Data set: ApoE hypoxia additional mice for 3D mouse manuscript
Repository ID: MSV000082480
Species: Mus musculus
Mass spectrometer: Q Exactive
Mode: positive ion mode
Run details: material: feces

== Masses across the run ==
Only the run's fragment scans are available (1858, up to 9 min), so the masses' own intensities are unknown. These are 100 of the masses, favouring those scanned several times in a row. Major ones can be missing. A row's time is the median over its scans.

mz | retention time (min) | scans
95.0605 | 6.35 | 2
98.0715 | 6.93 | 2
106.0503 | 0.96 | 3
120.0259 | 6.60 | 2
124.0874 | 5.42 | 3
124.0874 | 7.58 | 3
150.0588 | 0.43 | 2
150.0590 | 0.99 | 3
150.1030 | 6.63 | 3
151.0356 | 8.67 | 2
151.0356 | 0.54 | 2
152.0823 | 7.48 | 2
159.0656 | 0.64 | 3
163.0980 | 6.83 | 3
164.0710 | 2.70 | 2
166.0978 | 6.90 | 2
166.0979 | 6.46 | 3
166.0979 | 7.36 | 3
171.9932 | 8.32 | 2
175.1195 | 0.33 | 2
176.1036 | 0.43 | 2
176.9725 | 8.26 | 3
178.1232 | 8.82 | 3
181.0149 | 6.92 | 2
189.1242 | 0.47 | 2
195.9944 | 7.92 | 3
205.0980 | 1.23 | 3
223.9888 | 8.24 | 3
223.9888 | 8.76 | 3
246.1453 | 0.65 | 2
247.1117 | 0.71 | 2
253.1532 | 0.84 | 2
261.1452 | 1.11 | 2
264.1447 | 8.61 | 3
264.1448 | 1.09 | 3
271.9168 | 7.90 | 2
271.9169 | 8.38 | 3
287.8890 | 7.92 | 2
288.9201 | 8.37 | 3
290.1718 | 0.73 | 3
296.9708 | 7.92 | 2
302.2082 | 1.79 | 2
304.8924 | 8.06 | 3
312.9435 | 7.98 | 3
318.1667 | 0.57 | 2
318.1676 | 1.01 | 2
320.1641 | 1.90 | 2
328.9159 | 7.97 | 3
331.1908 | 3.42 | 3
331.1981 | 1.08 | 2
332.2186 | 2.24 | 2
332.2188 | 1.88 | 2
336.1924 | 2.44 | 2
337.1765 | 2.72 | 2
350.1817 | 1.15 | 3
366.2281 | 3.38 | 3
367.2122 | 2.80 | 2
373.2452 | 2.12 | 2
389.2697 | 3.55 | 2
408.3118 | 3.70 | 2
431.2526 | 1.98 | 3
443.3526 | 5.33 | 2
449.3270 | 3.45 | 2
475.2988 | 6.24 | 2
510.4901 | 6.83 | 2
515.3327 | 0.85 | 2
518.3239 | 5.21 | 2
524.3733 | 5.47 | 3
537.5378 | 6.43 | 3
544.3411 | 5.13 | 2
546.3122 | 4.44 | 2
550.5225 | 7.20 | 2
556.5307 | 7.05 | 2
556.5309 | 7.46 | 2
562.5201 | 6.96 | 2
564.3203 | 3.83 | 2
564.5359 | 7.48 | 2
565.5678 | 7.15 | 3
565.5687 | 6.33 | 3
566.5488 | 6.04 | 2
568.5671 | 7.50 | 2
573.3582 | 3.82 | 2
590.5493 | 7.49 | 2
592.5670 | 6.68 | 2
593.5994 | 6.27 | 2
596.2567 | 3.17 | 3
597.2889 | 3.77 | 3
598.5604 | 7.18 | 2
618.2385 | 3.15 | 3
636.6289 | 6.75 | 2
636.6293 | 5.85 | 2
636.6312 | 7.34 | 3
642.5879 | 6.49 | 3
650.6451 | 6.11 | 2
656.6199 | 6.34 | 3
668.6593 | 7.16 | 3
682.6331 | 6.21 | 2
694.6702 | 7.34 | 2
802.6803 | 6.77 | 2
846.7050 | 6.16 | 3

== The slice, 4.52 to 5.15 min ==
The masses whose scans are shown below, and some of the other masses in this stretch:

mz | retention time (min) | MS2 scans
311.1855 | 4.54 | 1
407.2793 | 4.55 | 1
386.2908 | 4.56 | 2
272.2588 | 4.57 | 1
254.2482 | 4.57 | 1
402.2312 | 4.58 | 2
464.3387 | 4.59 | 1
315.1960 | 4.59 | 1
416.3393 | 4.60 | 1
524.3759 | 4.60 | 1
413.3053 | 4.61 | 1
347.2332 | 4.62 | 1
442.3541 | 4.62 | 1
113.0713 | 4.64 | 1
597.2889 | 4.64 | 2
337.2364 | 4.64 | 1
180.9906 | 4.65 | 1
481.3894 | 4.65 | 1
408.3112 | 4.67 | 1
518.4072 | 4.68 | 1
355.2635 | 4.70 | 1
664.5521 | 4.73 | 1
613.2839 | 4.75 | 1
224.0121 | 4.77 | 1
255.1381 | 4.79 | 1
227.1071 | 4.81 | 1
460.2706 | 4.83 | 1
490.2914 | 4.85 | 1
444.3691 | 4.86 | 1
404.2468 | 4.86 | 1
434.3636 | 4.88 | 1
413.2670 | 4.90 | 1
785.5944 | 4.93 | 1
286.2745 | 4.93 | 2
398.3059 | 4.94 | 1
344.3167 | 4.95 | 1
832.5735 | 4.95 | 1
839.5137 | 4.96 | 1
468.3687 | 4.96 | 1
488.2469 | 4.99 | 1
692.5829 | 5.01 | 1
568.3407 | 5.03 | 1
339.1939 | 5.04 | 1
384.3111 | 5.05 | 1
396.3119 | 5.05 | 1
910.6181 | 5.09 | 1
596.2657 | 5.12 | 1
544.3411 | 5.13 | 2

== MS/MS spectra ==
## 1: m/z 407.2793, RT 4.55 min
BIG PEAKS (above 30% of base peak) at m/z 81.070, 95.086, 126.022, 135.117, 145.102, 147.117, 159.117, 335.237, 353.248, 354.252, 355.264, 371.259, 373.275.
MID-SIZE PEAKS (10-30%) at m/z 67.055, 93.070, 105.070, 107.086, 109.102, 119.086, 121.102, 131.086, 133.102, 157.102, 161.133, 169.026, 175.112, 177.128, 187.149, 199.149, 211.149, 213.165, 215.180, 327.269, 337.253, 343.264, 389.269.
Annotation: C24H38O5, [M+H]+: CC(CCC(=O)O)C1CCC2C3C(=O)C(O)C4CC(O)CCC4(C)C3CCC12C or an isomer (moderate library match).
Peak assignments:
- 389.269 C24H37O4+ loss of H2O
- 371.259 C24H35O3+ loss of 2 H2O
- 353.248 C24H33O2+ loss of 3 H2O
- 343.264 C23H35O2+ loss of CH2O2 + H2O
- 335.237 C24H31O+
- 211.149 C16H19+
- 199.149 C15H19+
- 177.128 C12H17O+
- 175.112 C12H15O+
- 161.133 C12H17+
- 159.117 C12H15+
- 157.102 C12H13+
- 147.117 C11H15+
- 145.102 C11H13+
- 135.117 C10H15+
- 133.102 C10H13+
- 131.086 C10H11+
- 121.102 C9H13+
- 119.086 C9H11+
- 109.102 C8H13+
- 107.086 C8H11+
- 105.070 C8H9+
- 95.086 C7H11+
- 93.070 C7H9+
- 81.070 C6H9+

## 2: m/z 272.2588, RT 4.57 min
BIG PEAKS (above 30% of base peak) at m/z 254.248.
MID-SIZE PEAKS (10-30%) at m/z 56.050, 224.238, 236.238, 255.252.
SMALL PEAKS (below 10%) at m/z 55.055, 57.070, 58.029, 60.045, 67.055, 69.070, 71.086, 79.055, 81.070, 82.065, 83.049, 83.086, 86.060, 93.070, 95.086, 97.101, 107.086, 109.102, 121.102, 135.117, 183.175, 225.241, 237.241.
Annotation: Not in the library, but it fragments like SPB 17:1;O2 offset by -14.0157 = -CH2. So [M+H]+ of C16H33NO2. Likely change: one CH2 fewer (demethylated form or lower homolog). The link is tentative.
Peak assignments:
- 254.248 C16H32NO+ loss of H2O
- 236.238 C16H30N+ loss of 2 H2O
- 224.238 C15H30N+ loss of CH4O2
- 135.117 C10H15+
- 121.102 C9H13+
- 109.102 C8H13+
- 107.086 C8H11+
- 97.101 C7H13+
- 95.086 C7H11+
- 93.070 C7H9+
- 86.060 C4H8NO+
- 83.086 C6H11+
- 83.049 C5H7O+
- 82.065 C5H8N+
- 81.070 C6H9+
- 79.055 C6H7+
- 71.086 C5H11+
- 69.070 C5H9+
- 67.055 C5H7+
- 60.045 C2H6NO+
- 58.029 C2H4NO+
- 57.070 C4H9+
- 56.050 C3H6N+
- 55.055 C4H7+

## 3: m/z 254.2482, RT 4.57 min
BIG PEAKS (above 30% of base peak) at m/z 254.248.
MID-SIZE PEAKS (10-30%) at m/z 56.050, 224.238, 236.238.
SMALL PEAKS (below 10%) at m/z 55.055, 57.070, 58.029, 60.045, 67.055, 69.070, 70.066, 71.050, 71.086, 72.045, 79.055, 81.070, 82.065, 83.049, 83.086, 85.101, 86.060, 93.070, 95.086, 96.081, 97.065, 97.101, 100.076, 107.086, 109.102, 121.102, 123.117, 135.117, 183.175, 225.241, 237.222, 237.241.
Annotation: Comes out with scan 2, and the two masses fit one molecule, C16H33NO2, as [M+H]+ there and [M+H-H2O]+ here. That would make the ion C16H32NO+.
Peak assignments:
- 254.248 C16H32NO+ (precursor)
- 236.238 C16H30N+ loss of H2O
- 224.238 C15H30N+ loss of CH2O
- 121.102 C9H13+
- 109.102 C8H13+
- 107.086 C8H11+
- 97.101 C7H13+
- 96.081 C6H10N+
- 95.086 C7H11+
- 93.070 C7H9+
- 86.060 C4H8NO+
- 85.101 C6H13+
- 83.086 C6H11+
- 83.049 C5H7O+
- 82.065 C5H8N+
- 81.070 C6H9+
- 79.055 C6H7+
- 72.045 C3H6NO+
- 71.086 C5H11+
- 70.066 C4H8N+
- 69.070 C5H9+
- 67.055 C5H7+
- 60.045 C2H6NO+
- 58.029 C2H4NO+
- 57.070 C4H9+
- 56.050 C3H6N+
- 55.055 C4H7+

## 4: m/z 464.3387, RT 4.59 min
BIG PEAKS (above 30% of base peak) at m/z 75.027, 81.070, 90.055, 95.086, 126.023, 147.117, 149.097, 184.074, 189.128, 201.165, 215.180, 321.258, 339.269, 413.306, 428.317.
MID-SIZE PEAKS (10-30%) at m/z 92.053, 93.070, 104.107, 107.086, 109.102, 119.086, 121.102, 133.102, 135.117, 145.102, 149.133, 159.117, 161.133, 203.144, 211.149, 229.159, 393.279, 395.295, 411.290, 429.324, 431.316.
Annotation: Precursor ion composition C27H46NO5+; no structure assigned.
Peak assignments:
- 429.324 C27H43NO3+•
- 428.317 C27H42NO3+ loss of 2 H2O
- 411.290 C27H39O3+ loss of 2 H2O + NH3
- 393.279 C27H37O2+
- 339.269 C24H35O+
- 321.258 C24H33+
- 229.159 C16H21O+
- 215.180 C16H23+
- 211.149 C16H19+
- 203.144 C14H19O+
- 201.165 C15H21+
- 189.128 C13H17O+
- 161.133 C12H17+
- 159.117 C12H15+
- 149.133 C11H17+
- 149.097 C10H13O+
- 147.117 C11H15+
- 145.102 C11H13+
- 135.117 C10H15+
- 133.102 C10H13+
- 121.102 C9H13+
- 119.086 C9H11+
- 109.102 C8H13+
- 107.086 C8H11+
- 104.107 C5H14NO+
- 95.086 C7H11+
- 93.070 C7H9+
- 90.055 C3H8NO2+
- 81.070 C6H9+

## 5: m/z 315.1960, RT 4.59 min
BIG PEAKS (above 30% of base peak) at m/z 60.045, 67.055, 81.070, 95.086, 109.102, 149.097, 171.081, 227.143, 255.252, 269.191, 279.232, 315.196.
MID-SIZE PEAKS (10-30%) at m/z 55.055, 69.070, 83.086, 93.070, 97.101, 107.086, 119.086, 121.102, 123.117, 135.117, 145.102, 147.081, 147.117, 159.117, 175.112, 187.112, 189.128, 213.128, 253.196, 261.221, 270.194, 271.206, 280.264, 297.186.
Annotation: Ion formula C20H27O3+; adduct and structure open. (p = 1.00).
Peak assignments:
- 315.196 C20H27O3+ (precursor)
- 297.186 C20H25O2+ loss of H2O
- 271.206 C19H27O+ loss of CO2
- 269.191 C19H25O+ loss of CH2O2
- 253.196 C19H25+ loss of CH2O3
- 227.143 C16H19O+ loss of C4H8O2
- 213.128 C15H17O+
- 189.128 C13H17O+
- 187.112 C13H15O+
- 175.112 C12H15O+
- 171.081 C12H11O+
- 159.117 C12H15+
- 149.097 C10H13O+
- 147.117 C11H15+
- 147.081 C10H11O+
- 145.102 C11H13+
- 135.117 C10H15+
- 123.117 C9H15+
- 121.102 C9H13+
- 119.086 C9H11+
- 109.102 C8H13+
- 107.086 C8H11+
- 97.101 C7H13+
- 95.086 C7H11+
- 93.070 C7H9+
- 83.086 C6H11+
- 81.070 C6H9+
- 69.070 C5H9+
- 67.055 C5H7+
- 55.055 C4H7+

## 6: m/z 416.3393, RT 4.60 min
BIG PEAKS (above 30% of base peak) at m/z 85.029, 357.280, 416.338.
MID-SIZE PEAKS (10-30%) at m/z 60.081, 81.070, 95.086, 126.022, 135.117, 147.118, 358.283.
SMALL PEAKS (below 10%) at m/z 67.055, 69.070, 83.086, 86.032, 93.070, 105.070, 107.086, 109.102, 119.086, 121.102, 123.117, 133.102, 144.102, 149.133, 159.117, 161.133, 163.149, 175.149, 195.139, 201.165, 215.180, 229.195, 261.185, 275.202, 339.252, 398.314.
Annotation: CAR 16:0;O, C23H45NO5, [M+H]+; acylcarnitine by its class-specific fragments.
Peak assignments:
- 416.338 C23H46NO5+ (precursor)
- 215.180 C16H23+
- 201.165 C15H21+
- 175.149 C13H19+
- 161.133 C12H17+
- 159.117 C12H15+
- 149.133 C11H17+
- 147.118 C11H15+
- 135.117 C10H15+
- 133.102 C10H13+
- 121.102 C9H13+
- 119.086 C9H11+
- 109.102 C8H13+
- 107.086 C8H11+
- 105.070 C8H9+
- 95.086 C7H11+
- 93.070 C7H9+
- 85.029 C4H5O2+
- 83.086 C6H11+
- 81.070 C6H9+
- 69.070 C5H9+
- 67.055 C5H7+
- 60.081 C3H10N+

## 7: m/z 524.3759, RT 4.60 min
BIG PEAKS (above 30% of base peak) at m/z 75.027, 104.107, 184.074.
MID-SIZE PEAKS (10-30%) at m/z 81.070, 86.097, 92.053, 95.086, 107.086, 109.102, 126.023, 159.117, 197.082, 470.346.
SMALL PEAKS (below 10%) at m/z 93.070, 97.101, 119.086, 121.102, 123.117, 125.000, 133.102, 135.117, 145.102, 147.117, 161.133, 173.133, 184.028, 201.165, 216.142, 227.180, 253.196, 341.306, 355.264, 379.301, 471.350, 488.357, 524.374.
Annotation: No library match. Formula candidates: C30H54NO4S+ 0.35. Losses from the precursor: 3 H2O to 470.346. Small ions: 173.133 C13H17+, 161.133 C12H17+, 159.117 C12H15+, 147.117 C11H15+, 145.102 C11H13+, 135.117 C10H15+, 133.102 C10H13+, 123.117 C9H15+, 121.102 C9H13+, 119.086 C9H11+, 109.102 C8H13+, 107.086 C8H11+, 104.107 C5H14NO+, 97.101 C7H13+, 95.086 C7H11+, 93.070 C7H9+, 86.097 C5H12N+, 81.070 C6H9+. Commonly read as 104.107 (choline), though other structures fit.

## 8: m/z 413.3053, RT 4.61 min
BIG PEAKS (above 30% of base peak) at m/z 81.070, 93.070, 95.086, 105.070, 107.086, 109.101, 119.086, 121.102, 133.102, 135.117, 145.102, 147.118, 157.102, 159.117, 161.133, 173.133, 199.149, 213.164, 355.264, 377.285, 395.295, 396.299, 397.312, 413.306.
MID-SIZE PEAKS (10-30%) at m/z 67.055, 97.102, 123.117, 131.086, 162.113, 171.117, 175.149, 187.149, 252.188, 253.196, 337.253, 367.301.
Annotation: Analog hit: 9-acetyl-17-hydroxy-10,14-dimethyl-20-oxahexacyclo[11.9.0.0<2,10>.0<4,9>.0<14, 19>.0<19,21>]docosane | CC(=O)C12CCCCC1CC1C3CC4OC45CC(O)CCC5(C)C3CCC12C | [M+H-H2O]+ | delta +44.0262 | +C2H4O. That gives C27H41O3+. The scaffold is a hypothesis.
Peak assignments:
- 413.306 C27H41O3+ (precursor)
- 395.295 C27H39O2+ loss of H2O
- 377.285 C27H37O+ loss of 2 H2O
- 213.164 C16H21+
- 199.149 C15H19+
- 187.149 C14H19+
- 175.149 C13H19+
- 173.133 C13H17+
- 171.117 C13H15+
- 161.133 C12H17+
- 159.117 C12H15+
- 157.102 C12H13+
- 147.118 C11H15+
- 145.102 C11H13+
- 135.117 C10H15+
- 133.102 C10H13+
- 131.086 C10H11+
- 121.102 C9H13+
- 119.086 C9H11+
- 109.101 C8H13+
- 107.086 C8H11+
- 105.070 C8H9+
- 95.086 C7H11+
- 93.070 C7H9+
- 81.070 C6H9+
- 67.055 C5H7+

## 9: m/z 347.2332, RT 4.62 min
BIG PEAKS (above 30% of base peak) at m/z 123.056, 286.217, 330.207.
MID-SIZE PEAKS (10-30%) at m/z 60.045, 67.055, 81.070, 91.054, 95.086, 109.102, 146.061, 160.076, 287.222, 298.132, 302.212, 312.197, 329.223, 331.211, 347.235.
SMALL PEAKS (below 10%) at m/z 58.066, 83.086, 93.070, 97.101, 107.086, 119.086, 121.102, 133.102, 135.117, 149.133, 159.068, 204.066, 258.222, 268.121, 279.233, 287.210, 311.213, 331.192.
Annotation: Ion C20H31N2O3+; neutral C20H30N2O3, RDBE 7; structure open.
Peak assignments:
- 347.235 C20H31N2O3+ (precursor)
- 330.207 C20H28NO3+ loss of NH3
- 329.223 C20H29N2O2+ loss of H2O
- 312.197 C20H26NO2+ loss of H2O + NH3
- 311.213 C20H27N2O+ loss of 2 H2O
- 302.212 C19H28NO2+ loss of CH3NO
- 286.217 C19H28NO+ loss of CH3NO2
- 279.233 C18H31O2+ loss of C2N2O
- 258.222 C18H28N+ loss of C2H3NO3
- 204.066 C11H10NO3+
- 160.076 C10H10NO+
- 149.133 C11H17+
- 146.061 C9H8NO+
- 135.117 C10H15+
- 133.102 C10H13+
- 123.056 C6H7N2O+
- 121.102 C9H13+
- 119.086 C9H11+
- 109.102 C8H13+
- 107.086 C8H11+
- 97.101 C7H13+
- 95.086 C7H11+
- 93.070 C7H9+
- 91.054 C7H7+
- 83.086 C6H11+
- 81.070 C6H9+
- 67.055 C5H7+
- 60.045 C2H6NO+
- 58.066 C3H8N+

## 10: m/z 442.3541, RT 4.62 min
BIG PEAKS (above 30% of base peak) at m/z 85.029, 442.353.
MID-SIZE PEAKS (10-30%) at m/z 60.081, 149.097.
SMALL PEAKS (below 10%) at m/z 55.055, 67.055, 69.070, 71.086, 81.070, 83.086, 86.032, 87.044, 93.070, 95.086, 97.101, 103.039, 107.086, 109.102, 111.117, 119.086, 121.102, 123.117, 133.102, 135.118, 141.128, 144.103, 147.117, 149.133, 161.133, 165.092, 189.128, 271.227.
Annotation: Level 3: CAR 18:1;O | C25H47NO5 | [M+H]+.
Peak assignments:
- 442.353 C25H48NO5+ (precursor)
- 189.128 C13H17O+
- 165.092 C10H13O2+
- 149.097 C10H13O+
- 144.103 C7H14NO2+
- 141.128 C9H17O+
- 123.117 C9H15+
- 121.102 C9H13+
- 109.102 C8H13+
- 97.101 C7H13+
- 95.086 C7H11+
- 93.070 C7H9+
- 85.029 C4H5O2+
- 83.086 C6H11+
- 81.070 C6H9+
- 69.070 C5H9+
- 67.055 C5H7+
- 60.081 C3H10N+

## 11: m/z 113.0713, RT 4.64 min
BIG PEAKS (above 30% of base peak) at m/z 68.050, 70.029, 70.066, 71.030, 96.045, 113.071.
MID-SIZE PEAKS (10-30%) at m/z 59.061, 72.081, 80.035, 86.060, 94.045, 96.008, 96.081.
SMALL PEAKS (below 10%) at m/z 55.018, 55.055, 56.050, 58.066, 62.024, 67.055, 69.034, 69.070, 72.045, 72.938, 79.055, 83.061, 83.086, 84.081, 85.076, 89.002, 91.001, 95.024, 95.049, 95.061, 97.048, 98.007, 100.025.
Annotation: Ion formula probably C5H9N2O+. (p = 0.75).
Peak assignments:
- 113.071 C5H9N2O+ (precursor)
- 96.045 C5H6NO+ loss of NH3
- 95.061 C5H7N2+ loss of H2O
- 86.060 C4H8NO+ loss of HCN
- 72.045 C3H6NO+ loss of C2H3N
- 70.066 C4H8N+ loss of HNCO
- 70.029 C3H4NO+ loss of C2H5N
- 69.034 C4H5O+ loss of CH4N2
- 68.050 C4H6N+ loss of CH3NO
- 59.061 C2H7N2+ loss of C3H2O
- 58.066 C3H8N+ loss of C2HNO
- 56.050 C3H6N+ loss of C2H3NO
- 55.055 C4H7+ loss of CH2N2O
- 55.018 C3H3O+ loss of C2H6N2

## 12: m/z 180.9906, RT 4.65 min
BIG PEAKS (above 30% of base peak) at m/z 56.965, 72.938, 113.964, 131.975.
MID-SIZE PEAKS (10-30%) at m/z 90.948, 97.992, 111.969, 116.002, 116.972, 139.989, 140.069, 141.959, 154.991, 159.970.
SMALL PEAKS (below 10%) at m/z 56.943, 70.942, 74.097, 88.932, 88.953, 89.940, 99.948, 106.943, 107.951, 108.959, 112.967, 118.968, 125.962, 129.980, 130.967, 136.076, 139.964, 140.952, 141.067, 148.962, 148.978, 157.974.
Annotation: Reads as inorganic or metal-containing ion. (p = 0.80)

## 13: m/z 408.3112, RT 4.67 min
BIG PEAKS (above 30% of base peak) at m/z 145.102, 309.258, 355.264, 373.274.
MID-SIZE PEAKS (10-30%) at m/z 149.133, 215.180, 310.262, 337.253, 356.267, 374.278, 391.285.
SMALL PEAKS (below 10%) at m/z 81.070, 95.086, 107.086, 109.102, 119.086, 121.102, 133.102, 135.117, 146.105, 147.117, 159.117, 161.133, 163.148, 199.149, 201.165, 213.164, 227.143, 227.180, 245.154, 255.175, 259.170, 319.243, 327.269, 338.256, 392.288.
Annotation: [M+NH4]+ of C24H38O4. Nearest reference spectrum 12-Ketolithocholic acid, CC(CCC(=O)O)C1CCC2C3CCC4CC(O)CCC4(C)C3CC(=O)C12C; the fit is partial, so an isomer is as likely.
Peak assignments:
- 391.285 C24H39O4+ loss of NH3
- 373.274 C24H37O3+ loss of H2O + NH3
- 355.264 C24H35O2+ loss of 2 H2O + NH3
- 337.253 C24H33O+
- 309.258 C23H33+
- 215.180 C16H23+
- 213.164 C16H21+
- 201.165 C15H21+
- 199.149 C15H19+
- 163.148 C12H19+
- 161.133 C12H17+
- 159.117 C12H15+
- 149.133 C11H17+
- 147.117 C11H15+
- 145.102 C11H13+
- 135.117 C10H15+
- 133.102 C10H13+
- 121.102 C9H13+
- 119.086 C9H11+
- 109.102 C8H13+
- 107.086 C8H11+
- 95.086 C7H11+
- 81.070 C6H9+

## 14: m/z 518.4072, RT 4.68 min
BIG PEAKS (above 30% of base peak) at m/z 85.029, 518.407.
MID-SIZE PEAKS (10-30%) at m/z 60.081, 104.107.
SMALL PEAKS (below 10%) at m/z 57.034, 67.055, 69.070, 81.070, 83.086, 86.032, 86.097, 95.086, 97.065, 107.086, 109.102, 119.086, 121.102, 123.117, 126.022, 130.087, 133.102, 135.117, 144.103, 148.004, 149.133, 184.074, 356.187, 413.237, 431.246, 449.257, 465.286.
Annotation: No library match. Formula candidates: C28H56NO7+ 0.44. Small ions: 135.117 C10H15+, 130.087 C6H12NO2+, 121.102 C9H13+, 107.086 C8H11+, 104.107 C5H14NO+, 95.086 C7H11+, 85.029 C4H5O2+, 83.086 C6H11+, 81.070 C6H9+, 69.070 C5H9+, 60.081 C3H10N+. Commonly read as 85.029 (the acylcarnitine marker), though other structures fit.

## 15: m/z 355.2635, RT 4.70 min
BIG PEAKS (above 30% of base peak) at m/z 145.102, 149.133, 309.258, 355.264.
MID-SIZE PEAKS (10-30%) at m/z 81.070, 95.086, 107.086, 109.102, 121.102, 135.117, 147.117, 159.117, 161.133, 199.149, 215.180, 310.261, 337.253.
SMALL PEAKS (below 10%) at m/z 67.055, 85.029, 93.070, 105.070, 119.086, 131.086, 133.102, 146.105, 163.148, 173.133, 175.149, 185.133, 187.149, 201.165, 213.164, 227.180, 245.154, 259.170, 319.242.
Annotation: Comes out with scan 13, and together they fit one molecule, C24H38O4, as [M+NH4]+ there and [M+H-2H2O]+ here. So this ion is probably C24H35O2+.
Peak assignments:
- 355.264 C24H35O2+ (precursor)
- 337.253 C24H33O+ loss of H2O
- 319.242 C24H31+ loss of 2 H2O
- 309.258 C23H33+ loss of CH2O2
- 259.170 C17H23O2+ loss of C7H12
- 245.154 C16H21O2+
- 227.180 C17H23+
- 215.180 C16H23+
- 213.164 C16H21+
- 201.165 C15H21+
- 199.149 C15H19+
- 187.149 C14H19+
- 185.133 C14H17+
- 175.149 C13H19+
- 173.133 C13H17+
- 163.148 C12H19+
- 161.133 C12H17+
- 159.117 C12H15+
- 149.133 C11H17+
- 147.117 C11H15+
- 145.102 C11H13+
- 135.117 C10H15+
- 133.102 C10H13+
- 131.086 C10H11+
- 121.102 C9H13+
- 119.086 C9H11+
- 109.102 C8H13+
- 107.086 C8H11+
- 105.070 C8H9+
- 95.086 C7H11+
- 93.070 C7H9+
- 85.029 C4H5O2+
- 81.070 C6H9+
- 67.055 C5H7+

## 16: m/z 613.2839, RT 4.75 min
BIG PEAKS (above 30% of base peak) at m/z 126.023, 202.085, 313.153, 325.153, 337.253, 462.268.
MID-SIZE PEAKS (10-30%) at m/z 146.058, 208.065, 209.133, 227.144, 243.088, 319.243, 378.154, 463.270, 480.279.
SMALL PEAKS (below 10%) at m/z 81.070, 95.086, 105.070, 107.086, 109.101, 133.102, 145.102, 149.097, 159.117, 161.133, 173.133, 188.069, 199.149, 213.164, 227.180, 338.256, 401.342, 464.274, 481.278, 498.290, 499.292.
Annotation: [M+NH4]+ of C26H45NO10S2; a weak lead is 3-Sulfocholyltaurine, CC(CCC(=O)NCCS(=O)(=O)O)C1CCC2C3C(O)CC4CC(OS(=O)(=O)O)CCC4(C)C3CC(O)C12C or something close to it. (p = 0.51).
Peak assignments:
- 499.292 C26H43O9+
- 227.180 C17H23+
- 227.144 C16H19O+
- 213.164 C16H21+
- 208.065 C7H14NO4S+
- 199.149 C15H19+
- 173.133 C13H17+
- 161.133 C12H17+
- 159.117 C12H15+
- 149.097 C10H13O+
- 145.102 C11H13+
- 133.102 C10H13+
- 126.023 C2H8NO3S+
- 109.101 C8H13+
- 107.086 C8H11+
- 105.070 C8H9+
- 95.086 C7H11+
- 81.070 C6H9+
Candidates for C26H45NO10S2 [M+NH4]+, with the chance of each:
- 3-Sulfocholyltaurine, CC(CCC(=O)NCCS(=O)(=O)O)C1CCC2C3C(O)CC4CC(OS(=O)(=O)O)CCC4(C)C3CC(O)C12C 0.16
- CC(CCC(=O)NCCS(=O)(=O)O)C1CCC2C3C(OS(=O)(=O)O)CC4CC(O)CCC4(C)C3CC(O)C12C 0.04
- none of these 0.80

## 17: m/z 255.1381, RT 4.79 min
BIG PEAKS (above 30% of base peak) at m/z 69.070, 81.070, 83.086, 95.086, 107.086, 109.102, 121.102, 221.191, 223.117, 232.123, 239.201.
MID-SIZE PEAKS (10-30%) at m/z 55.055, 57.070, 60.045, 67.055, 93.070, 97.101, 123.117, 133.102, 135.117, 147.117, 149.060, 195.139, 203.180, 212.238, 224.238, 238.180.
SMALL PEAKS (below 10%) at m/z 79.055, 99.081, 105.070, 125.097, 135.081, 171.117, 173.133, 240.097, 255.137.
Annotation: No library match. No confident formula. Small ions: 173.133 C13H17+, 171.117 C13H15+, 147.117 C11H15+, 135.117 C10H15+, 135.081 C9H11O+, 133.102 C10H13+, 125.097 C8H13O+, 123.117 C9H15+, 121.102 C9H13+, 109.102 C8H13+, 107.086 C8H11+, 105.070 C8H9+, 97.101 C7H13+, 95.086 C7H11+, 93.070 C7H9+, 83.086 C6H11+, 81.070 C6H9+, 79.055 C6H7+, 69.070 C5H9+, 67.055 C5H7+, 60.045 C2H6NO+, 57.070 C4H9+, 55.055 C4H7+.

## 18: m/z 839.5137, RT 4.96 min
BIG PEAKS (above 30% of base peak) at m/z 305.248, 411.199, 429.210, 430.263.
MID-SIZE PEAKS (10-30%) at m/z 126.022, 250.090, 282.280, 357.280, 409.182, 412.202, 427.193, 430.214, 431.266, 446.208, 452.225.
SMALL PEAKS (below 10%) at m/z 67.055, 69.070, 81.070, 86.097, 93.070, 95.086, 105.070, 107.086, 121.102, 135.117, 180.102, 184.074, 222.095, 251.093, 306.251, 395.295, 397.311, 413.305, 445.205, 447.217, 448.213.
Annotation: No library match. No confident formula. Small ions: 135.117 C10H15+, 121.102 C9H13+, 107.086 C8H11+, 95.086 C7H11+, 93.070 C7H9+, 86.097 C5H12N+, 81.070 C6H9+, 67.055 C5H7+.

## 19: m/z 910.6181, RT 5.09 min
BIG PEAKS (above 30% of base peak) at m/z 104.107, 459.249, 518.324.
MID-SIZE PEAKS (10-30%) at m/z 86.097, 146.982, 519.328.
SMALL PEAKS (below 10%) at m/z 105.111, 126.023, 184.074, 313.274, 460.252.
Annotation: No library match. No confident formula. Small ions: 104.107 C5H14NO+, 86.097 C5H12N+. Commonly read as 104.107 (choline), though other structures fit.

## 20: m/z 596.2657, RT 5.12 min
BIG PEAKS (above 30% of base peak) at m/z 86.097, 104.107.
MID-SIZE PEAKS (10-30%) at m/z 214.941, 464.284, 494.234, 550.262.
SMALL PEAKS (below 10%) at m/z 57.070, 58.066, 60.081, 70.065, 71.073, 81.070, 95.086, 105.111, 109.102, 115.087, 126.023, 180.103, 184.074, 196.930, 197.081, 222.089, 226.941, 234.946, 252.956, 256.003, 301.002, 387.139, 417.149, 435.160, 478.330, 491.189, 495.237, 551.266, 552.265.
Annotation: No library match. No confident formula. Losses from the precursor: CH2O2 to 550.262. Small ions: 115.087 C5H11N2O+, 104.107 C5H14NO+, 86.097 C5H12N+, 60.081 C3H10N+. Commonly read as 104.107 (choline), though other structures fit.

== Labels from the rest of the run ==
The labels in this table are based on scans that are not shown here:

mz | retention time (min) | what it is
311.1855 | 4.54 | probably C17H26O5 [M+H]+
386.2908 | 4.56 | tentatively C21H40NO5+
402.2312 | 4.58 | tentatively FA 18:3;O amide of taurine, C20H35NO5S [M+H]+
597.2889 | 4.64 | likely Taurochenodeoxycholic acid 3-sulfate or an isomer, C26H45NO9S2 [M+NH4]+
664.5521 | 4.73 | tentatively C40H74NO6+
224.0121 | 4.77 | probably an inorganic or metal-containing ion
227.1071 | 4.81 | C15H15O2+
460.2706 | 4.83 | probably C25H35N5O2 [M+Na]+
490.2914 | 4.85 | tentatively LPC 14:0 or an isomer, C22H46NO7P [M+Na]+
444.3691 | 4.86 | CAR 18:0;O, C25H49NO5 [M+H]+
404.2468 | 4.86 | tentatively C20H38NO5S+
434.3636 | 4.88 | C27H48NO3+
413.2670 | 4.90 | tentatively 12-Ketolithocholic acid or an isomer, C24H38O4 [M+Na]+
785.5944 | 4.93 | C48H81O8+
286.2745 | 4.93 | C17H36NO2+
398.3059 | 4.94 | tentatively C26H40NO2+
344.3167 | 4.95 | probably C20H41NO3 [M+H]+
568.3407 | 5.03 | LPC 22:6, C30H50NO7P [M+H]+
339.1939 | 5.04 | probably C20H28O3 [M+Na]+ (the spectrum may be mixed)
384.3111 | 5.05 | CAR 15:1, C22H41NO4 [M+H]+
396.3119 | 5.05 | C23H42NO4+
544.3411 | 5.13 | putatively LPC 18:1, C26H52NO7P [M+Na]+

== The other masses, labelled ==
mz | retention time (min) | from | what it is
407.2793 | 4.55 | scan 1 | tentatively CC(CCC(=O)O)C1CCC2C3C(=O)C(O)C4CC(O)CCC4(C)C3CCC12C or an isomer, C24H38O5 [M+H]+
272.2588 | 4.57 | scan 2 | probably C16H33NO2 [M+H]+
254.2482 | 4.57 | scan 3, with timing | probably [M+H-H2O]+ of the molecule that gives 272.2588 (C16H33NO2)
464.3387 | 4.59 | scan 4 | C27H46NO5+
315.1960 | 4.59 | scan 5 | C20H27O3+
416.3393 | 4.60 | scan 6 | CAR 16:0;O, C23H45NO5 [M+H]+
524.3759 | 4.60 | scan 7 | not assigned
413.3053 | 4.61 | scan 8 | C27H41O3+
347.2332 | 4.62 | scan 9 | C20H31N2O3+
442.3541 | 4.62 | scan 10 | CAR 18:1;O, C25H47NO5 [M+H]+
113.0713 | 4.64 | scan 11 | tentatively C5H9N2O+
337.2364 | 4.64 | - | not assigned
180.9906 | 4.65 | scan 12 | probably an inorganic or metal-containing ion
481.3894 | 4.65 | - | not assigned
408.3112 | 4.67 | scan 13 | tentatively 12-Ketolithocholic acid or an isomer, C24H38O4 [M+NH4]+
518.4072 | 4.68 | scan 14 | not assigned
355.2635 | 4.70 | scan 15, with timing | probably [M+H-2H2O]+ of the molecule that gives 408.3112 (tentatively 12-Ketolithocholic acid or an isomer)
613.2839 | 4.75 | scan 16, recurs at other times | tentatively 3-Sulfocholyltaurine or an isomer, C26H45NO10S2 [M+NH4]+ (perhaps background, or a peak's tail)
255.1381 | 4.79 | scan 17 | not assigned
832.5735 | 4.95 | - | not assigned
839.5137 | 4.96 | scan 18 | not assigned
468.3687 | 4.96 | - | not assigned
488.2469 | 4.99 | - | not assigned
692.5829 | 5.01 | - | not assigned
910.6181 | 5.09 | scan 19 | not assigned
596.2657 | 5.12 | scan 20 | not assigned

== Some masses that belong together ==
- At 4.57 min, 2 masses probably come from one molecule, C16H33NO2: 272.2588 [M+H]+ and 254.2482 [M+H-H2O]+.
- At 4.67 min, 2 masses probably come from one molecule, tentatively 12-Ketolithocholic acid or an isomer (C24H38O4): 408.3112 [M+NH4]+ and 355.2635 [M+H-2H2O]+.